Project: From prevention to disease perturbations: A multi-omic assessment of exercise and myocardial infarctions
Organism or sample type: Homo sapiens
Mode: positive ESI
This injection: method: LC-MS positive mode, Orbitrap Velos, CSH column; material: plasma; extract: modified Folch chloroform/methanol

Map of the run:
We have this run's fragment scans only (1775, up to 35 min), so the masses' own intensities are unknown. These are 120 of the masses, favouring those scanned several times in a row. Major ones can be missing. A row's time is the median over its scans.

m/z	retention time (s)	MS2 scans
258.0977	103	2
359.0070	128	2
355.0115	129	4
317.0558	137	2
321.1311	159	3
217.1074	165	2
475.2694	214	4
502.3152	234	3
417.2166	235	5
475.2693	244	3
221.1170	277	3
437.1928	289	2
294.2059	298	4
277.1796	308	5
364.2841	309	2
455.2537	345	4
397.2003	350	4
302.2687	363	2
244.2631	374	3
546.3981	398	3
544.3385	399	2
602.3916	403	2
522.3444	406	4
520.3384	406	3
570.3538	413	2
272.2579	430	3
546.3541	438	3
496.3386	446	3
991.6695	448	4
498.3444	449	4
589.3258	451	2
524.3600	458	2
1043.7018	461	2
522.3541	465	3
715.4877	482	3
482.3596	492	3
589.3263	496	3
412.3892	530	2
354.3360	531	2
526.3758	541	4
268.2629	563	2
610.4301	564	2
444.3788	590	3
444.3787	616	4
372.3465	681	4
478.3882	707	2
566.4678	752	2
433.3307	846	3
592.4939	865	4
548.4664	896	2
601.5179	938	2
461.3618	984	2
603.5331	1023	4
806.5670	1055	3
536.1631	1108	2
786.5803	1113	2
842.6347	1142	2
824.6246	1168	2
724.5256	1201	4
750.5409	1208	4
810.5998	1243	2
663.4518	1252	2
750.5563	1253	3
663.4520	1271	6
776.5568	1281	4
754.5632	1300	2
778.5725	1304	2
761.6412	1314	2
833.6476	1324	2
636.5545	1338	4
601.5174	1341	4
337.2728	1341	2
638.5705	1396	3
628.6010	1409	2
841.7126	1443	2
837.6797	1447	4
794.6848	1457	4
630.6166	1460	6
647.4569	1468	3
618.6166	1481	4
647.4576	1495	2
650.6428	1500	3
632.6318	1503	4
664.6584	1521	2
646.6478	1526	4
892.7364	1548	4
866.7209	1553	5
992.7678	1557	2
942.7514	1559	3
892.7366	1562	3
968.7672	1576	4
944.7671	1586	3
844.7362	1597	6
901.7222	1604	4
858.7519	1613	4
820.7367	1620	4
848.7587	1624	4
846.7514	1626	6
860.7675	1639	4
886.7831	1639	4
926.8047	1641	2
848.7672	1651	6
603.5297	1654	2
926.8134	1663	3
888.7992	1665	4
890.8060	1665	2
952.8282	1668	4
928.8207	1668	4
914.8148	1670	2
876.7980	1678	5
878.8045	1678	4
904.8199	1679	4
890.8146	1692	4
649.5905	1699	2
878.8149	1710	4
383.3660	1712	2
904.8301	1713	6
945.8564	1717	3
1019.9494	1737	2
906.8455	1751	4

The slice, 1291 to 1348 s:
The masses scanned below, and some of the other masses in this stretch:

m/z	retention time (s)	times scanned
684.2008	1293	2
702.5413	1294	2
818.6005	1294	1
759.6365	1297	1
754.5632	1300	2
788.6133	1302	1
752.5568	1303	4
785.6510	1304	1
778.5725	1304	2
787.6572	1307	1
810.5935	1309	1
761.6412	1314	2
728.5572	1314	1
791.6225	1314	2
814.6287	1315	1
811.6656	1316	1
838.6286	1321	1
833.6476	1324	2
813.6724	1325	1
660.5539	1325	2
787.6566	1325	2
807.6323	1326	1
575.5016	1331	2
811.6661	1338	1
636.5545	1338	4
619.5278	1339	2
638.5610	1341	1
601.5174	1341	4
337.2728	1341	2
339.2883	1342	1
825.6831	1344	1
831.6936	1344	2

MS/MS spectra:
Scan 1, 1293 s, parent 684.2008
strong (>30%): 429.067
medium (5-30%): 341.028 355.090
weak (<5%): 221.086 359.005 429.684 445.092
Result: Reads as siloxane background ion. A better scan would help confirm this. (p = 0.93)

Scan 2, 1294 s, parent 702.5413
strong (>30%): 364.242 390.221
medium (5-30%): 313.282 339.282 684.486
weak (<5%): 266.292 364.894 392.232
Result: Tentative composition C39H77NO7P+. A better scan would help confirm this.

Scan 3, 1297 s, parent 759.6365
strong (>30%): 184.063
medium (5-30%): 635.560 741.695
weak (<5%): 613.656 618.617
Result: Tentative composition C43H88N2O6P+. A better scan would help confirm this.

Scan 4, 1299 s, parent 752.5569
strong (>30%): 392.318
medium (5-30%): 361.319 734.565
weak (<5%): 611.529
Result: Tentative composition C43H79NO7P+. A better scan would help confirm this.

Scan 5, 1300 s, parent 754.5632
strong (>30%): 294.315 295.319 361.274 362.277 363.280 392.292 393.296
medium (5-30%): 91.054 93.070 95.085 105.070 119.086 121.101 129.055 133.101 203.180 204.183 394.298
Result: Low-mass fragments fit 133.101 C10H13+, 129.055 C6H9O3+, 119.086 C9H11+, 95.085 C7H11+, 91.054 C7H7+. Formula: undetermined. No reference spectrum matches.

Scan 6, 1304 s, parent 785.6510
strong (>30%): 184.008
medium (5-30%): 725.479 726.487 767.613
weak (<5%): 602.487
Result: Tentative composition C45H90N2O6P+. A better scan would help confirm this.

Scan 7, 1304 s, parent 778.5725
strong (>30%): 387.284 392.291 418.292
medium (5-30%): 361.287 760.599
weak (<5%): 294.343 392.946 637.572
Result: Tentative composition C45H81NO7P+.

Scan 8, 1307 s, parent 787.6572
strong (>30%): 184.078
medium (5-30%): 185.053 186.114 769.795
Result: Tentative composition C45H90N2O6P+. The selected precursor is its M+2 isotope peak.

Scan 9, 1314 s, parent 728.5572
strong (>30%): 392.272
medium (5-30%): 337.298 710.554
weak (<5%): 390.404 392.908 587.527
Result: Tentative composition C41H79NO7P+. (p = 0.83) Likely class: Glycerophospholipids. A better scan would help confirm this.

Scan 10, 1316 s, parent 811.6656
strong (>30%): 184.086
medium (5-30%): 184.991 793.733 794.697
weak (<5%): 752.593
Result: A weak lead: SM 42:3;O2, C47H91N2O6P, [M+H]+. A better scan would help confirm this. (p = 0.67)

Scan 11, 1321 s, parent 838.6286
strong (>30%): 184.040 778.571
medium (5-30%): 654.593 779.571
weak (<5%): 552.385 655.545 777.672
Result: Tentative composition C48H89NO8P+. A better scan would help confirm this.

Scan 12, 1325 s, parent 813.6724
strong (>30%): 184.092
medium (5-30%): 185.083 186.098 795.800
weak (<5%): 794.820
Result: Tentative composition C47H92N2O6P+. The selected precursor is its M+2 isotope peak.

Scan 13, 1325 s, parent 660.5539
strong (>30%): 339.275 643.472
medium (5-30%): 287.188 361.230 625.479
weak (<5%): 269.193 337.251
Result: Tentative composition C41H74NO5+. A better scan would help confirm this. Much of the strong signal is not assigned to this ion.

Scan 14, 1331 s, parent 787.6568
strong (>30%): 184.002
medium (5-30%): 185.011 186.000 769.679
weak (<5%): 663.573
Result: Tentative composition C45H90N2O6P+. The selected precursor is its M+2 isotope peak.

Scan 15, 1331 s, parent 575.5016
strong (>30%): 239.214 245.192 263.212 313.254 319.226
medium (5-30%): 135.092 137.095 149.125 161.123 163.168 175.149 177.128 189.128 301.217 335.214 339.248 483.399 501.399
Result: Tentative composition C37H67O4+.

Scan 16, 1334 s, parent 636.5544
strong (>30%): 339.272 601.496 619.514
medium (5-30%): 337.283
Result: The ion is C39H74NO5+. A better scan would help confirm this.

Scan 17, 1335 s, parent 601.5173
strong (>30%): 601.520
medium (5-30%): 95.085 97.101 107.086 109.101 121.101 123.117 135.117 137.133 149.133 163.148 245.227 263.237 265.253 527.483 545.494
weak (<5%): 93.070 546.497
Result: Tentative composition C39H69O4+. (p = 0.85)

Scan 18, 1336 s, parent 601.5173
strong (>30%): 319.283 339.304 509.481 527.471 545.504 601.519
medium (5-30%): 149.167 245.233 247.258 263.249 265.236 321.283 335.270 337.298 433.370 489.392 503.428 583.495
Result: Tentative composition C39H69O4+. A better scan would help confirm this. Much of the strong signal is not assigned to this ion.

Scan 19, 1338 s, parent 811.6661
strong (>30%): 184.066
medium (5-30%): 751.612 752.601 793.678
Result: Tentative composition C47H92N2O6P+. A better scan would help confirm this.

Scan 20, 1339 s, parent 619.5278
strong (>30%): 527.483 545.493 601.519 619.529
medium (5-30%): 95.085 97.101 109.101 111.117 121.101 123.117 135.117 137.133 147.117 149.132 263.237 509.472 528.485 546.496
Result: Mass differences fit H2O to 601.519. Peaks explained: 601.519 C39H69O4+, 545.493 C36H65O3+, 527.483 C36H63O2+, 95.085 C7H11+. Ion C39H71O5+, likely [M+H]+ of C39H70O5; structure open. (p = 0.85)

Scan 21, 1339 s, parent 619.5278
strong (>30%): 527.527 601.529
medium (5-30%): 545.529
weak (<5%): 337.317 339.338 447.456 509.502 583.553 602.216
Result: Reads as inorganic or metal-containing ion. (p = 0.80)

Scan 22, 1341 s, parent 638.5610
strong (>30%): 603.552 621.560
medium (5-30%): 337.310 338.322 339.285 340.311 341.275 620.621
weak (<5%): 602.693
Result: Tentative composition C39H74NO5+. The selected precursor is its M+2 isotope peak.

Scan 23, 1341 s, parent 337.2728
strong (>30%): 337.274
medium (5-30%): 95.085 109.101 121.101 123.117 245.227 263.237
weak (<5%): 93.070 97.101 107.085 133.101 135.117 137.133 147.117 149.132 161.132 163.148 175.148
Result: Peaks explained: 263.237 C18H31O+, 245.227 C18H29+, 123.117 C9H15+, 121.101 C9H13+, 109.101 C8H13+, 95.085 C7H11+. The ion is C21H37O3+. (p = 1.00)

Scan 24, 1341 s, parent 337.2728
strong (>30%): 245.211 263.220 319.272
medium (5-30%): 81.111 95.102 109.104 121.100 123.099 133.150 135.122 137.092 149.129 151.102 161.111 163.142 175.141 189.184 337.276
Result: Tentative composition C21H37O3+. Much of the strong signal is not assigned to this ion.

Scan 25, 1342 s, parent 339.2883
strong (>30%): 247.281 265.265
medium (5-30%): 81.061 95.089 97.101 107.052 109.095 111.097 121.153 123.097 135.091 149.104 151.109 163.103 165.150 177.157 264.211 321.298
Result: The ion is C21H39O3+. A better scan would help confirm this. Much of the strong signal is not assigned to this ion.

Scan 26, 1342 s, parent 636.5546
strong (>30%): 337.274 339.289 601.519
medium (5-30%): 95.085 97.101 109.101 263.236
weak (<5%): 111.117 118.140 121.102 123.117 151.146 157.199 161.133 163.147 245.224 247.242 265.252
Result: Comes out with scan 20, and the two masses fit one molecule, C39H70O5, as [M+H]+ there and [M+NH4]+ here. Assigned ions: 339.289 C21H39O3+, 337.274 C21H37O3+. Fragments are those of a diacylglycerol. Mass fits DG 18:1_18:2, C39H70O5, as [M+NH4]+.

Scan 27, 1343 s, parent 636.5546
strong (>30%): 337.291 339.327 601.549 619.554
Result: Appears at about the same time as scan 20, and together they fit one molecule, C39H70O5, as [M+H]+ there and [M+NH4]+ here. That would make the ion C39H74NO5+.

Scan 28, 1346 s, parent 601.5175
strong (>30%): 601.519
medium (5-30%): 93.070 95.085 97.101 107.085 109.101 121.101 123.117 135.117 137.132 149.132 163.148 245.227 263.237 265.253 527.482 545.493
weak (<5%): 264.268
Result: Appears at about the same time as scan 26, and the two masses fit one molecule, C39H70O5, as [M+NH4]+ there and [M+H-H2O]+ here. That would make the ion C39H69O4+.

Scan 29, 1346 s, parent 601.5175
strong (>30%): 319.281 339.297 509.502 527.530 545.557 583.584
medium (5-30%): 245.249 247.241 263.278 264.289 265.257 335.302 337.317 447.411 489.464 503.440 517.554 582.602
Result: Elutes with scan 26, and the two masses fit one molecule, C39H70O5, as [M+NH4]+ there and [M+H-H2O]+ here. That would make the ion C39H69O4+.

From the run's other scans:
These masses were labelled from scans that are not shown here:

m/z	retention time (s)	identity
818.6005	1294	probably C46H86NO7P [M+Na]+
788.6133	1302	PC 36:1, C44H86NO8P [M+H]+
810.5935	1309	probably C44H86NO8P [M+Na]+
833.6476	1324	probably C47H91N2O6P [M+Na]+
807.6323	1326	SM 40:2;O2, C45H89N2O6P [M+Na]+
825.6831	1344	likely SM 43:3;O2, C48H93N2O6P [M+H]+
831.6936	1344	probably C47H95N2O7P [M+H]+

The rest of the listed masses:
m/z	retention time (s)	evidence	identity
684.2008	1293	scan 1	probably a siloxane background ion
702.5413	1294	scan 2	tentatively C39H77NO7P+
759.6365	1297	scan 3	tentatively C43H88N2O6P+
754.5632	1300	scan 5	not assigned
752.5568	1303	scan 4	tentatively C43H79NO7P+
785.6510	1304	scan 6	tentatively C45H90N2O6P+
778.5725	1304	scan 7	tentatively C45H81NO7P+
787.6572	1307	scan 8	perhaps an isotope peak of C45H90N2O6P+
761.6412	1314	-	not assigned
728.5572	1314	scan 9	tentatively C41H79NO7P+
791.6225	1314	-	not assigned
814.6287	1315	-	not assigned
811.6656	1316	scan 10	tentatively SM 42:3;O2, C47H91N2O6P [M+H]+
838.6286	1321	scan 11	tentatively C48H89NO8P+
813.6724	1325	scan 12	perhaps an isotope peak of C47H92N2O6P+
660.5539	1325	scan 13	tentatively C41H74NO5+ (the spectrum may be mixed)
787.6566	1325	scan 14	perhaps an isotope peak of C45H90N2O6P+
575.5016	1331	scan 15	tentatively C37H67O4+
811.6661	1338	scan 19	tentatively C47H92N2O6P+
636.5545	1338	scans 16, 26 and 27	DG 18:1_18:2, C39H70O5 [M+NH4]+
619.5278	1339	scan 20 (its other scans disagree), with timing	probably [M+H]+ of the molecule that gives 636.5545 (DG 18:1_18:2)
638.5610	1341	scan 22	perhaps an isotope peak of C39H74NO5+
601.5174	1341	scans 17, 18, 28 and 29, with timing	probably [M+H-H2O]+ of the molecule that gives 636.5545 (DG 18:1_18:2)
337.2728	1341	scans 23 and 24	C21H37O3+
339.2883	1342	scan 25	probably C21H39O3+ (the spectrum may be mixed)

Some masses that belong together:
- At 1338 s, 3 masses probably come from one molecule, DG 18:1_18:2 (C39H70O5): 636.5545 [M+NH4]+, 619.5278 [M+H]+ and 601.5174 [M+H-H2O]+.